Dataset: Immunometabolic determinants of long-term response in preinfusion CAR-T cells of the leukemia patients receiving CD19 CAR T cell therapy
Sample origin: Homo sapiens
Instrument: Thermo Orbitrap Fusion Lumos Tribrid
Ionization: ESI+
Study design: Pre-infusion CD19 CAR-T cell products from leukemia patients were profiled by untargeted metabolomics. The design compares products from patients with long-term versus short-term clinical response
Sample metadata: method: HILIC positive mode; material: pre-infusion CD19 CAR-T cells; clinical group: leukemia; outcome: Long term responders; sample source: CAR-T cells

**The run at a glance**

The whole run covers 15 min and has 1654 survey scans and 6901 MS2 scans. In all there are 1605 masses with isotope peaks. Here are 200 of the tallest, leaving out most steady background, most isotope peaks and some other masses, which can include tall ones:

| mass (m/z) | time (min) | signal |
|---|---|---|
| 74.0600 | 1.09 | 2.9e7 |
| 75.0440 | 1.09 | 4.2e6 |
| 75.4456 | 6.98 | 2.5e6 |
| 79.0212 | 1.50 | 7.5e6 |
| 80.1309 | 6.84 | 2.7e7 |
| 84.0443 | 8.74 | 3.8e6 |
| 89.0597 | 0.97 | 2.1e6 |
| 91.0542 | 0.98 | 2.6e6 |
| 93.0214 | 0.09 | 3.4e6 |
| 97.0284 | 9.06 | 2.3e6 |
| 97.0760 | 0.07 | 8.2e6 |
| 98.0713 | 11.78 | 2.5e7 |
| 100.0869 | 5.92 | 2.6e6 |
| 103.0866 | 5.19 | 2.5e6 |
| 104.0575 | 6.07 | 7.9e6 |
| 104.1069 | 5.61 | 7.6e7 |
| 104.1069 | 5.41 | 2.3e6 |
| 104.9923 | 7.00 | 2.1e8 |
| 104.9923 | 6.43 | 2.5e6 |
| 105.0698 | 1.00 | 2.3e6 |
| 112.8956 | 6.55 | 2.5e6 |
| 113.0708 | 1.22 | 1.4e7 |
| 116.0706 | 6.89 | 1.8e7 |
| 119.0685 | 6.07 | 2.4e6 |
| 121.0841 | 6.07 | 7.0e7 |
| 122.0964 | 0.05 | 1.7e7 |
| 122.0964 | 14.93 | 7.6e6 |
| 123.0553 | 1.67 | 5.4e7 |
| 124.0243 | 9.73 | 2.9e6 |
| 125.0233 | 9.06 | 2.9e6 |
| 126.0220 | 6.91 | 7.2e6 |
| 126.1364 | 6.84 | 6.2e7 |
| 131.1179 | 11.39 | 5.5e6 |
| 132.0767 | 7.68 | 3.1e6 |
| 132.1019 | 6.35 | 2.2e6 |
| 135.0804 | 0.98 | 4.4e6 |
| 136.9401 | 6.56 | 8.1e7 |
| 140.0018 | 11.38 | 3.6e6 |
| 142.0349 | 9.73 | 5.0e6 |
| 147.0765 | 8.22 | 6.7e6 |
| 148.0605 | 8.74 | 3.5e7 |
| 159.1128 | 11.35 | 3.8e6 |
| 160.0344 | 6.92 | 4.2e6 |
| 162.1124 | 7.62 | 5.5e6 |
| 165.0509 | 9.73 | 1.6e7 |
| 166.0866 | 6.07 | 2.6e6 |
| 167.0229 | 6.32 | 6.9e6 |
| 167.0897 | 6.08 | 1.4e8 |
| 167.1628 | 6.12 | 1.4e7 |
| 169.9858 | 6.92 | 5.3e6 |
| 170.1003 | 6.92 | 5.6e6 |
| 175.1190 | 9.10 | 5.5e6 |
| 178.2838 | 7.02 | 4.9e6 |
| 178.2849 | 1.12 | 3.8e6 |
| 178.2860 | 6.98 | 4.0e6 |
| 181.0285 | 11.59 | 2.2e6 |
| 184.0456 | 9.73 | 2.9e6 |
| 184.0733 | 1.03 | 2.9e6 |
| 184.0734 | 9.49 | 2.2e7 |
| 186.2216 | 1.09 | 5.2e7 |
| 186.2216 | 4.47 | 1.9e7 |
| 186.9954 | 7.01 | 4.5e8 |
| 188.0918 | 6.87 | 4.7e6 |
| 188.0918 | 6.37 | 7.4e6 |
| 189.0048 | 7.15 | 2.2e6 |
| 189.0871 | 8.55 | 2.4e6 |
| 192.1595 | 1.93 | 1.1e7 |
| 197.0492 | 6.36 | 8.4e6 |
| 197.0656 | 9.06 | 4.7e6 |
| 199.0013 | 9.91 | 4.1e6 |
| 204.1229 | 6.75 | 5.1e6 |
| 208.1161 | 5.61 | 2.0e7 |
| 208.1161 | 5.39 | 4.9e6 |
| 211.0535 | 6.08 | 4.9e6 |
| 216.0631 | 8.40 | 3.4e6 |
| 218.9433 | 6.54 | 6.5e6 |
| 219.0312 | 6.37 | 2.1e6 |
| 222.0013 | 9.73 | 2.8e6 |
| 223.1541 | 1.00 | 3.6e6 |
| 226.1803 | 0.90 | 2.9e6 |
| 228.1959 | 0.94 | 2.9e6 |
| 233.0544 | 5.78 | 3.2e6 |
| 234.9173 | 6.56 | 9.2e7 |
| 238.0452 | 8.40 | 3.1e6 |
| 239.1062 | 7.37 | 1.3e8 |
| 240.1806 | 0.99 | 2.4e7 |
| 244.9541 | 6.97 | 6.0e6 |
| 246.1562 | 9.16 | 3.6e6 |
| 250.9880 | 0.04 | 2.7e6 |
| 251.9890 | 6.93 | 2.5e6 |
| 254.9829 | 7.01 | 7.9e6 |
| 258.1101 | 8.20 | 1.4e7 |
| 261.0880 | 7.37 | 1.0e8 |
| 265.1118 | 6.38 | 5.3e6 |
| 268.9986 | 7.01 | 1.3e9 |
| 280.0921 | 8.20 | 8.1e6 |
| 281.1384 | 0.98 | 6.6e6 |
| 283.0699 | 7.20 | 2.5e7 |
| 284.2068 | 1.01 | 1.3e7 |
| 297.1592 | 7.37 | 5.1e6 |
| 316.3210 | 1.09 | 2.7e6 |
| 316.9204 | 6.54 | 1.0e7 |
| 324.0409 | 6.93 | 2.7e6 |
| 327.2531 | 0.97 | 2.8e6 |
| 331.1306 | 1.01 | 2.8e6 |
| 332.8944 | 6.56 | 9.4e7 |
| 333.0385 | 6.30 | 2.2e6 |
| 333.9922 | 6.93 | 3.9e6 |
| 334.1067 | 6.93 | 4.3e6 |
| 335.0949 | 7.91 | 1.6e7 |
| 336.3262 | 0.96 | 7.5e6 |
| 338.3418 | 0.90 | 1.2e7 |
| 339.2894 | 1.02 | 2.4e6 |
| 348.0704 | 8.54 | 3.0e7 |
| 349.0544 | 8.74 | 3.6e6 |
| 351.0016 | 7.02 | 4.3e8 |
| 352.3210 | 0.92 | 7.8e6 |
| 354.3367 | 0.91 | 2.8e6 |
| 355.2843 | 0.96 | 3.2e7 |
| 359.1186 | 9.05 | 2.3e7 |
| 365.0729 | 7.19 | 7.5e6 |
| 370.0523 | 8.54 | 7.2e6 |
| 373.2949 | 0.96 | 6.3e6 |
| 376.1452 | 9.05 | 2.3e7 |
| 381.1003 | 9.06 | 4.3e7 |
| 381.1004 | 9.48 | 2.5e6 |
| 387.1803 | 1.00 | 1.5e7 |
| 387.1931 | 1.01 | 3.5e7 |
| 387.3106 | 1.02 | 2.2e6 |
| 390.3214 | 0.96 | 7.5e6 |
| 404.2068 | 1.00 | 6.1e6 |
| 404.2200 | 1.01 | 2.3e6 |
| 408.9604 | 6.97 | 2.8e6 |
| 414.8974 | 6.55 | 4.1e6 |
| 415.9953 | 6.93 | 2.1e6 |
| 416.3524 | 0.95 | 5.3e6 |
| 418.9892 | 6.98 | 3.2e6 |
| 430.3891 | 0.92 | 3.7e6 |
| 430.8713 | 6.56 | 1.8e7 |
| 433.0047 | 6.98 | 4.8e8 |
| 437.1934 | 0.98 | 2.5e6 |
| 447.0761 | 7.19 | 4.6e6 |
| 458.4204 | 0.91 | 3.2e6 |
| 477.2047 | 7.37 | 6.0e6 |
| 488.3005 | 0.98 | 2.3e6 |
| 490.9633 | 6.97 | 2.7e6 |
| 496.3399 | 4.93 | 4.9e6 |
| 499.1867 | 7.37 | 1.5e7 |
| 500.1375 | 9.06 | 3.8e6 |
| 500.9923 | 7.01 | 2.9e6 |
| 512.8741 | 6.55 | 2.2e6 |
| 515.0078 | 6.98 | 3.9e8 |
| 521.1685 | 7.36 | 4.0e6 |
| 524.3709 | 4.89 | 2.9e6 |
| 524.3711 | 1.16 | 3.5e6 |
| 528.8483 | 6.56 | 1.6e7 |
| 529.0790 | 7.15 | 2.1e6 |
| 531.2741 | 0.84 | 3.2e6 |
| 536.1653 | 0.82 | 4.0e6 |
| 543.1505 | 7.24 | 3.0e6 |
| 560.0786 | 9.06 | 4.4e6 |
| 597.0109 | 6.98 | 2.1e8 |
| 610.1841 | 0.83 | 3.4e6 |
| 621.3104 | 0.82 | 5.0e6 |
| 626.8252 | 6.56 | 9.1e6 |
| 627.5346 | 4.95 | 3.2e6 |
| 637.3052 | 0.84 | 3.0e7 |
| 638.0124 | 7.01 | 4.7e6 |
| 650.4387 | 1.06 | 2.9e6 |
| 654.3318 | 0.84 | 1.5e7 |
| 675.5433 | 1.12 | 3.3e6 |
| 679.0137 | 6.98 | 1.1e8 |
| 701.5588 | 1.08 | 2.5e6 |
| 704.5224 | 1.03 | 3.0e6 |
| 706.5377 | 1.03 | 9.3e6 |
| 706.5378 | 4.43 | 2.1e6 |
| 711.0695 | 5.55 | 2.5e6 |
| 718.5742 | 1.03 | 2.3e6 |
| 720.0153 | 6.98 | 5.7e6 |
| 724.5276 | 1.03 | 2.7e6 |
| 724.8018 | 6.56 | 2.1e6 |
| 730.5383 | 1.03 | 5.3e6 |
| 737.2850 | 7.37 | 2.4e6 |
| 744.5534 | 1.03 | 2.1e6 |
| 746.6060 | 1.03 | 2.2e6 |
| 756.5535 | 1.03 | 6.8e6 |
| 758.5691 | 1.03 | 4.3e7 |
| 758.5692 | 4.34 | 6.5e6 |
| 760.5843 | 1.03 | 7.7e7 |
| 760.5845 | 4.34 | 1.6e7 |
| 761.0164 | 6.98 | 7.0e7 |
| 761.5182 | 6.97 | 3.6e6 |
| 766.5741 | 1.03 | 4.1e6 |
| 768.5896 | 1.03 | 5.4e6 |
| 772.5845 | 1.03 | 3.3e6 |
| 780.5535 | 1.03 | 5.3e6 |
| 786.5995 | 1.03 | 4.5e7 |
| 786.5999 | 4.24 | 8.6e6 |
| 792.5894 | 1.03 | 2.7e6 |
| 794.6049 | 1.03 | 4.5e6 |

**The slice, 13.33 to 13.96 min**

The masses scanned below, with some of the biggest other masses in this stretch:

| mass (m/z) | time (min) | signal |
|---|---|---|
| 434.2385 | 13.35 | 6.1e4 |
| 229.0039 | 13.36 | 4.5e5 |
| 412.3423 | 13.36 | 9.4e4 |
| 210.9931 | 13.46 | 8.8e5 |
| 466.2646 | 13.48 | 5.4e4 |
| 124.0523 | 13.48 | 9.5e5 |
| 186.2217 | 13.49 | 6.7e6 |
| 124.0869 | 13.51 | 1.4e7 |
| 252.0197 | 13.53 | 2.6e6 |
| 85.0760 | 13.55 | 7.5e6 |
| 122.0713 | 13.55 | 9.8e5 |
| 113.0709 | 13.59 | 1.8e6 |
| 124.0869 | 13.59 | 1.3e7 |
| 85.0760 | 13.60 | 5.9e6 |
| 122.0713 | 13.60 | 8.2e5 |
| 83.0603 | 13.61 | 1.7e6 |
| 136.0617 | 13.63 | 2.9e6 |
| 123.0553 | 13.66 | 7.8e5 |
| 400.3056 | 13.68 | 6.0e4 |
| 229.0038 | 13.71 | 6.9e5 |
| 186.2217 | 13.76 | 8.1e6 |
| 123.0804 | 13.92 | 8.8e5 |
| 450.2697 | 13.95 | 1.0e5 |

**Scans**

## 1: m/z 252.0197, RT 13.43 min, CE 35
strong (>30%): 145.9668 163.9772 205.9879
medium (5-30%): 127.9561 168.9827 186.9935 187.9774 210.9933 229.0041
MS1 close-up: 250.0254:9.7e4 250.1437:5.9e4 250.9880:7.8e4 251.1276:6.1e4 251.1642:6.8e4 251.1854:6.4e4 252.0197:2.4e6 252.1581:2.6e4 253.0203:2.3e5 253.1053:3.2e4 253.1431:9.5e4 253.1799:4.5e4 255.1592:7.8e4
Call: Likely inorganic or metal-containing ion. Confidence 0.80.

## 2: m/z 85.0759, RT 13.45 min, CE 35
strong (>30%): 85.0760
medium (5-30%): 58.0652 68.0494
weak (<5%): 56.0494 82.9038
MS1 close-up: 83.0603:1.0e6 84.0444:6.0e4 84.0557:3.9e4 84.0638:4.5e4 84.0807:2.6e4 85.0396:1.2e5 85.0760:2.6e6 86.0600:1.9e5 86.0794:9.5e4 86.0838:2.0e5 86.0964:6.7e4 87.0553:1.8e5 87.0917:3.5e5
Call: Likely formula C4H8N2 ([M+H]+, ion C4H9N2+). Confidence 0.70.
Annotated peaks: 85.0760 = C4H9N2+ (precursor); 68.0494 = C4H6N+ loss of NH3; 58.0652 = C3H8N+ loss of HCN; 56.0494 = C3H6N+ loss of CH3N
Ranked candidates for C4H8N2 [M+H]+: 4-aminobutanenitrile, N#CCCCN (6%); 2-methylpropane-1,3-diimine, CC(C=N)C=N (4%); something else (90%)

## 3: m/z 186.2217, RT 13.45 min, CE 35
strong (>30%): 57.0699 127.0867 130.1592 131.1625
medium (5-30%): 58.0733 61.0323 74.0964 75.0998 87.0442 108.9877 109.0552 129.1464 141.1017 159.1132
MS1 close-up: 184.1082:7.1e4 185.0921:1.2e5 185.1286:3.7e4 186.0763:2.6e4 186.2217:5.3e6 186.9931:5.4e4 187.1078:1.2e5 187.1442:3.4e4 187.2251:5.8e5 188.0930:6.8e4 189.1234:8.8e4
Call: Composition C12H28N+; not identified further. Some main peaks are unassigned, so the spectrum may be mixed.

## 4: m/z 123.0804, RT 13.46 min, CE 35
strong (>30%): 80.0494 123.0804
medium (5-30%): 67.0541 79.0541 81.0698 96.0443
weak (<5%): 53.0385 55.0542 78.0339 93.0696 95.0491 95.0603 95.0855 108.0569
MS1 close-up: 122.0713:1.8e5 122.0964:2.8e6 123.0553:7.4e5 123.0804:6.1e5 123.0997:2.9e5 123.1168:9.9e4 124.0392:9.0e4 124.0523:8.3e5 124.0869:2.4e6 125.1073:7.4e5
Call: Best ion formula, uncertain: C8H11O+. The call may need more than this one scan. The spectrum may be mixed.

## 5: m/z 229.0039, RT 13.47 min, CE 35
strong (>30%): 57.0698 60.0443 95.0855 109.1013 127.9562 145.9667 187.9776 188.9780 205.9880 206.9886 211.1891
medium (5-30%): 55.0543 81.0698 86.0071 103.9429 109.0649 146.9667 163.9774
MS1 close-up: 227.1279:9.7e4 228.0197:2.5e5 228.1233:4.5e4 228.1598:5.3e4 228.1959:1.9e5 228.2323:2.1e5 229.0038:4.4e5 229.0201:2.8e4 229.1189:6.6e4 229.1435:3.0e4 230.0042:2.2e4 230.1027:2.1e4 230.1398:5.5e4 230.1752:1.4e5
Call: Unknown.

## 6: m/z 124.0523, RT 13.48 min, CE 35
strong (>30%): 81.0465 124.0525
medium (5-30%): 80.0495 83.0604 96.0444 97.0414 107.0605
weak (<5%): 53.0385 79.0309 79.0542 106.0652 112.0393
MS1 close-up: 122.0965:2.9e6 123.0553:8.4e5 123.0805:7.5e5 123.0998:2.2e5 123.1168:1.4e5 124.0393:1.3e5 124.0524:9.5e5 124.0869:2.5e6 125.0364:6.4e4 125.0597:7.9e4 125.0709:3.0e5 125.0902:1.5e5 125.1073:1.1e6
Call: Precursor loses HNCO to 81.0465. Small ions: 96.0444 C5H6NO+, 80.0495 C5H6N+, 79.0542 C6H7+, 53.0385 C4H5+. The spectrum may be mixed.

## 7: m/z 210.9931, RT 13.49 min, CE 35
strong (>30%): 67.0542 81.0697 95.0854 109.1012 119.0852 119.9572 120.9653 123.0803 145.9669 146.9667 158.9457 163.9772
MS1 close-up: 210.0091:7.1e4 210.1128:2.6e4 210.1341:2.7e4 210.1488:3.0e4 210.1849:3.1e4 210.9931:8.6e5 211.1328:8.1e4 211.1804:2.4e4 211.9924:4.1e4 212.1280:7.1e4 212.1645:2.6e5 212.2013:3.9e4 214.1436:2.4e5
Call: Likely inorganic or metal-containing ion. This scan alone may not settle the call. Confidence 0.78.

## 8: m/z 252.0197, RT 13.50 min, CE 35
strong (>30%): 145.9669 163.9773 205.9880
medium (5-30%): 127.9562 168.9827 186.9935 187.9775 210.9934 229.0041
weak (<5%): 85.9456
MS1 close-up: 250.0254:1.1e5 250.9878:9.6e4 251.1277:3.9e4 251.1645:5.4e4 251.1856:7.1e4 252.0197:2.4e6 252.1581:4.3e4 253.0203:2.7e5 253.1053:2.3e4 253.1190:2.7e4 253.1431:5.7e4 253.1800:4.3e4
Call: Likely inorganic or metal-containing ion. Confidence 0.80.

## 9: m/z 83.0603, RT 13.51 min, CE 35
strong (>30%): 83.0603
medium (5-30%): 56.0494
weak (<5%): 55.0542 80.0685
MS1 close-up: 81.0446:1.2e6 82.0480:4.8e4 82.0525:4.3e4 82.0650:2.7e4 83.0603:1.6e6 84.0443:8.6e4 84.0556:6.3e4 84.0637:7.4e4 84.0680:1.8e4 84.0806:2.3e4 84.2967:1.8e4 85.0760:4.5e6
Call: Likely formula C4H6N2 ([M+H]+, ion C4H7N2+). Confidence 0.77.
Annotated peaks: 83.0603 = C4H7N2+ (precursor); 56.0494 = C3H6N+ loss of HCN
Ranked candidates for C4H6N2 [M+H]+: Fomepizole, Cc1cn[nH]c1 (17%); 1-Methylimidazole, Cn1ccnc1 (5%); 4-methylimidazole, Cc1cnc[nH]1 (4%); something else (74%)

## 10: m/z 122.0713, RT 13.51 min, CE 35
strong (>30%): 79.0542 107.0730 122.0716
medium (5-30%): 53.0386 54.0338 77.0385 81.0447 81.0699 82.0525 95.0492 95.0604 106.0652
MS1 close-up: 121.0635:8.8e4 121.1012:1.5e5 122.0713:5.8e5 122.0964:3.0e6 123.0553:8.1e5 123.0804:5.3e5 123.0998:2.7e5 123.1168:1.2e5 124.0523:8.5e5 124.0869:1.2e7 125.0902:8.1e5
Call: Likely formula C6H7N3 ([M+H]+, ion C6H8N3+). The spectrum may be mixed.

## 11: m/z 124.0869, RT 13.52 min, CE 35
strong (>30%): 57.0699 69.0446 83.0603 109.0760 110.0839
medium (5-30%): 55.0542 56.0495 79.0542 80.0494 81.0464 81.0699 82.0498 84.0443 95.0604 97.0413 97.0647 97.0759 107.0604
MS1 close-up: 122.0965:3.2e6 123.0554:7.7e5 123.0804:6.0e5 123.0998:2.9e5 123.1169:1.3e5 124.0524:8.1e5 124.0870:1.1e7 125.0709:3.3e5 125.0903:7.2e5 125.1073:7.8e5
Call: Composition C6H10N3+; not identified further.

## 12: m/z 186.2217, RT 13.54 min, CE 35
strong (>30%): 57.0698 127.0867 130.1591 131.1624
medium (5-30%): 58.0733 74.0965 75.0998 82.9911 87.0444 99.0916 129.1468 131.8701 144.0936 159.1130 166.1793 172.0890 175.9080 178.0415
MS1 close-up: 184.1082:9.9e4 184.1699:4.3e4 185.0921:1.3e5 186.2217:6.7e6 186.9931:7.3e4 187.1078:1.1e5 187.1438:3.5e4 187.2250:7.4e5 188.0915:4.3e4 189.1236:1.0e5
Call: Composition C12H28N+; not identified further. Some main peaks are unassigned, so the spectrum may be mixed.

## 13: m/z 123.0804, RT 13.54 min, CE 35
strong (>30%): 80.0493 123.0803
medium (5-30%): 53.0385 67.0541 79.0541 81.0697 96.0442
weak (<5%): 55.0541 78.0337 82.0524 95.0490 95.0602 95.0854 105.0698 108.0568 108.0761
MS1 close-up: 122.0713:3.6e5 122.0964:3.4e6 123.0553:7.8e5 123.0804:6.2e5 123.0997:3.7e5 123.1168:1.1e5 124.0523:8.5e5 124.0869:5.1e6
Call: Best ion formula, uncertain: C8H11O+. The call may need more than this one scan. The spectrum may be mixed.

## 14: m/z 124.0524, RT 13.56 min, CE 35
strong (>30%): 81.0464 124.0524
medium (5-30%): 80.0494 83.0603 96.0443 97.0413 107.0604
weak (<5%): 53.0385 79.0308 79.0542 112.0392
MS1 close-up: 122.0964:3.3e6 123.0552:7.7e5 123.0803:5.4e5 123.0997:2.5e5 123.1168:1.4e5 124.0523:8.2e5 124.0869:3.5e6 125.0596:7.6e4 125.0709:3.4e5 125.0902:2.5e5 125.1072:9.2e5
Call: Precursor loses HNCO to 81.0464. Small ions: 96.0443 C5H6NO+, 80.0494 C5H6N+, 79.0542 C6H7+, 53.0385 C4H5+. The spectrum may be mixed.

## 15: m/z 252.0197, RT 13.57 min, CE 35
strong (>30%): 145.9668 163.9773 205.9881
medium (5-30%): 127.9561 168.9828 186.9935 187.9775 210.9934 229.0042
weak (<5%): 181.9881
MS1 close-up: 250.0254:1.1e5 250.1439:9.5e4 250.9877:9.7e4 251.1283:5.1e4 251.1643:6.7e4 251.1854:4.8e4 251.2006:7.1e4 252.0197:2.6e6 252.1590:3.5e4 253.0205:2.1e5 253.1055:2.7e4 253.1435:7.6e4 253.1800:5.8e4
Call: Likely inorganic or metal-containing ion. Confidence 0.80.

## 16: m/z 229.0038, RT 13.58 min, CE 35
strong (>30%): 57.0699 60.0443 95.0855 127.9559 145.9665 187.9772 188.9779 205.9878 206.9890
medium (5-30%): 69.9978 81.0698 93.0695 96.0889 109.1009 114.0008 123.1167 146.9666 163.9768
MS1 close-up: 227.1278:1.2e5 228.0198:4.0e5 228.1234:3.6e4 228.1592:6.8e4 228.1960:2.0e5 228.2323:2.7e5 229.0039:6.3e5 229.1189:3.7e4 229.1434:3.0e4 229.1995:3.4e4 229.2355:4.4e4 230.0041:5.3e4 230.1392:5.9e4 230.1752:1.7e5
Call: No confident match or formula.

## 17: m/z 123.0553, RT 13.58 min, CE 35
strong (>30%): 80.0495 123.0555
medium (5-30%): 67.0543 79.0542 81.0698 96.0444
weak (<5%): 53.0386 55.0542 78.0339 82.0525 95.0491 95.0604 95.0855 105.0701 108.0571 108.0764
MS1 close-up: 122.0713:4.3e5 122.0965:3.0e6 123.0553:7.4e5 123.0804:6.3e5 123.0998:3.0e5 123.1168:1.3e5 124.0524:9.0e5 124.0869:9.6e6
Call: [M+H]+ of C6H6N2O; probably Nicotinamide, NC(=O)c1cccnc1 or a near isomer. Confidence 0.77. The spectrum may be mixed.
Annotated peaks: 123.0555 = C6H7N2O+ (precursor); 96.0444 = C5H6NO+ loss of HCN; 95.0604 = C5H7N2+ loss of CO; 80.0495 = C5H6N+ loss of HNCO; 78.0339 = C5H4N+ loss of CH3NO; 67.0543 = C5H7+ loss of CN2O; 55.0542 = C4H7+ loss of C2N2O; 53.0386 = C4H5+ loss of C2H2N2O
Ranked candidates for C6H6N2O [M+H]+: Nicotinamide, NC(=O)c1cccnc1 (46%); something else (54%)

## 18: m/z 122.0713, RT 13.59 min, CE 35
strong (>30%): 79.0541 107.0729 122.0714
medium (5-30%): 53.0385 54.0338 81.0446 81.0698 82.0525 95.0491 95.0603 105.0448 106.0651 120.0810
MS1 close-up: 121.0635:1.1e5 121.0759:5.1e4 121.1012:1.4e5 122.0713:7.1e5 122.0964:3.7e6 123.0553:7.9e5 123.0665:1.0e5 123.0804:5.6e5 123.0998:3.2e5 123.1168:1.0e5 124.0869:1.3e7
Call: Composition C6H8N3+; not identified further. The spectrum may be mixed.

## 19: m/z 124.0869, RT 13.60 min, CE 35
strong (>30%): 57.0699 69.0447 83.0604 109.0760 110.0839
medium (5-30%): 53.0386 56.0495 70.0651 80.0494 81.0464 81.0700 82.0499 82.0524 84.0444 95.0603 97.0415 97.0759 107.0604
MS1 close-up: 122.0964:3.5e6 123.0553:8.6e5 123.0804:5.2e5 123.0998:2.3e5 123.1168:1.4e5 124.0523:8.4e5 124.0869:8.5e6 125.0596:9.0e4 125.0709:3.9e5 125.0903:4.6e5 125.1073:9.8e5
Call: Composition C6H10N3+; not identified further.

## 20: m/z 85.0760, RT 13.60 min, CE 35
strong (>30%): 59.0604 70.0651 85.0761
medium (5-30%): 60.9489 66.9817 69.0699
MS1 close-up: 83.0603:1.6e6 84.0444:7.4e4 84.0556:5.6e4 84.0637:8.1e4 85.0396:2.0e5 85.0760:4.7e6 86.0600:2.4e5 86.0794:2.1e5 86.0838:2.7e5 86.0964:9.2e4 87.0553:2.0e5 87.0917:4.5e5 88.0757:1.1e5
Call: Composition C4H9N2+; not identified further. Possibly formed in the source.

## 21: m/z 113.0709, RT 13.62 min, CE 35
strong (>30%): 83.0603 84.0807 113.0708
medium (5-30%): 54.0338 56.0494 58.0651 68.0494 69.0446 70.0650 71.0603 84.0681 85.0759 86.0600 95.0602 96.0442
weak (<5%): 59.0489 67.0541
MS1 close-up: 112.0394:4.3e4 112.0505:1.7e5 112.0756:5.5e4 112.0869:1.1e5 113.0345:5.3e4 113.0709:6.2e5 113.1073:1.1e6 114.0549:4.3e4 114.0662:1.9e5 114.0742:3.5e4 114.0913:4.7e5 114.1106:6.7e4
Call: Likely formula C5H8N2O ([M+H]+, ion C5H9N2O+). Confidence 0.84. The spectrum may be mixed.
Annotated peaks: 113.0708 = C5H9N2O+ (precursor); 96.0442 = C5H6NO+ loss of NH3; 95.0602 = C5H7N2+ loss of H2O; 86.0600 = C4H8NO+ loss of HCN; 85.0759 = C4H9N2+ loss of CO; 83.0603 = C4H7N2+ loss of CH2O; 71.0603 = C3H7N2+ loss of C2H2O; 70.0650 = C4H8N+ loss of HNCO; 69.0446 = C3H5N2+ loss of C2H4O; 68.0494 = C4H6N+ loss of CH3NO; 59.0489 = C3H7O+ loss of C2H2N2; 58.0651 = C3H8N+ loss of C2HNO; 56.0494 = C3H6N+ loss of C2H3NO; 54.0338 = C3H4N+ loss of C2H5NO

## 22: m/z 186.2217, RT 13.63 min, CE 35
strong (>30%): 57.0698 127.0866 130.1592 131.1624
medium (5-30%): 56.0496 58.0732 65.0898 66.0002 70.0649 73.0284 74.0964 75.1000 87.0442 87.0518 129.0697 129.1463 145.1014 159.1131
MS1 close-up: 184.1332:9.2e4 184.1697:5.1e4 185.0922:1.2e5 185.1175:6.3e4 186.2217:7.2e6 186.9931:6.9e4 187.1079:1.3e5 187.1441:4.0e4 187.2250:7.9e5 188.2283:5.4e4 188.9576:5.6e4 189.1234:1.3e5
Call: Composition C12H28N+; not identified further. Some main peaks are unassigned, so the spectrum may be mixed.

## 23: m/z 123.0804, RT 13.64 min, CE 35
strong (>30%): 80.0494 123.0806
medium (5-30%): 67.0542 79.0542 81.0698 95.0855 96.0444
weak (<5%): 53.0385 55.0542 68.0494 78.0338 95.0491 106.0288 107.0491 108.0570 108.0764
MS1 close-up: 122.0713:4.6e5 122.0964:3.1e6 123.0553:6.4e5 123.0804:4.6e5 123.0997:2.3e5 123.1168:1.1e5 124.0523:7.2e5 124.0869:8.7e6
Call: Best ion formula, uncertain: C8H11O+. The call may need more than this one scan. The spectrum may be mixed.

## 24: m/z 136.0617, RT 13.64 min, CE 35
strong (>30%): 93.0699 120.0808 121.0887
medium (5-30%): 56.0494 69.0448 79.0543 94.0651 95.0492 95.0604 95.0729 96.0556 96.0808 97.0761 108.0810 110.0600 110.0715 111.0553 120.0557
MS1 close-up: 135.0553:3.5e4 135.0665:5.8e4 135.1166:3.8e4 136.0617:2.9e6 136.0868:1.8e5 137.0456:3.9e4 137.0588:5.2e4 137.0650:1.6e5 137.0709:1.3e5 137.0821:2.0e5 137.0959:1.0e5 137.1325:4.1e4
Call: Composition C5H6N5+; not identified further. This scan alone may not settle the call. Some main peaks are unassigned, so the spectrum may be mixed.

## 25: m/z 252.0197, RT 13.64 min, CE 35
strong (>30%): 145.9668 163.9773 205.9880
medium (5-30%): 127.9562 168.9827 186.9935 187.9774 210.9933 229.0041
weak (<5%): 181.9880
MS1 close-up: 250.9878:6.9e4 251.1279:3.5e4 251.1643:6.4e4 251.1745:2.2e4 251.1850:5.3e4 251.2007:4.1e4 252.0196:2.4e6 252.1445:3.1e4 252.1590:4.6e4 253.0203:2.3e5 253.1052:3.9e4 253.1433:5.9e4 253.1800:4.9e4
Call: Likely inorganic or metal-containing ion. Confidence 0.80.

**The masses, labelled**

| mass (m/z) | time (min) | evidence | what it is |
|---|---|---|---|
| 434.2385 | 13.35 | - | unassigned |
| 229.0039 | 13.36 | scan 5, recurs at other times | unassigned (perhaps background, or a peak's tail) |
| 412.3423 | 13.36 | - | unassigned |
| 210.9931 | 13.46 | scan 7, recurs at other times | probably an inorganic or metal-containing ion (perhaps background, or a peak's tail) |
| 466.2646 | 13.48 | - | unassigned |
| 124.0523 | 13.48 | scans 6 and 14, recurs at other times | unassigned (perhaps background, or a peak's tail) |
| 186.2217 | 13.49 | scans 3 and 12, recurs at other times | probably C12H28N+ (the spectrum may be mixed) (perhaps background, or a peak's tail) |
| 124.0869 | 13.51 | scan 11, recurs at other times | probably C6H10N3+ (perhaps background, or a peak's tail) |
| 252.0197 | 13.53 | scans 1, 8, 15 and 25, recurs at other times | probably an inorganic or metal-containing ion (perhaps background, or a peak's tail) |
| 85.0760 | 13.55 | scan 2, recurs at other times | probably C4H8N2 [M+H]+ (perhaps background, or a peak's tail) |
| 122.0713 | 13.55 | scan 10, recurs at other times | probably C6H7N3 [M+H]+ (the spectrum may be mixed) (perhaps background, or a peak's tail) |
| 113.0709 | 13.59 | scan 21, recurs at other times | probably C5H8N2O [M+H]+ (the spectrum may be mixed) (perhaps background, or a peak's tail) |
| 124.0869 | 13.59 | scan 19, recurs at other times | probably C6H10N3+ (perhaps background, or a peak's tail) |
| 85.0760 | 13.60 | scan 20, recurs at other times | probably C4H9N2+ (perhaps background, or a peak's tail) |
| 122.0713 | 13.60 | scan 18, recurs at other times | probably C6H8N3+ (the spectrum may be mixed) (perhaps background, or a peak's tail) |
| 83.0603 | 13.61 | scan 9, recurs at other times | probably C4H6N2 [M+H]+ (perhaps background, or a peak's tail) |
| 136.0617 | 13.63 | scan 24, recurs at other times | probably C5H6N5+ (the spectrum may be mixed) (perhaps background, or a peak's tail) |
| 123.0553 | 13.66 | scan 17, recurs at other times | likely Nicotinamide or an isomer, C6H6N2O [M+H]+ (the spectrum may be mixed) (perhaps background, or a peak's tail) |
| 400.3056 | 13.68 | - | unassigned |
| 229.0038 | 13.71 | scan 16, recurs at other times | unassigned (perhaps background, or a peak's tail) |
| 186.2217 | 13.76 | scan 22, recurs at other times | probably C12H28N+ (the spectrum may be mixed) (perhaps background, or a peak's tail) |
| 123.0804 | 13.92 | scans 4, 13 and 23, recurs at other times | tentatively C8H11O+ (the spectrum may be mixed) (perhaps background, or a peak's tail) |
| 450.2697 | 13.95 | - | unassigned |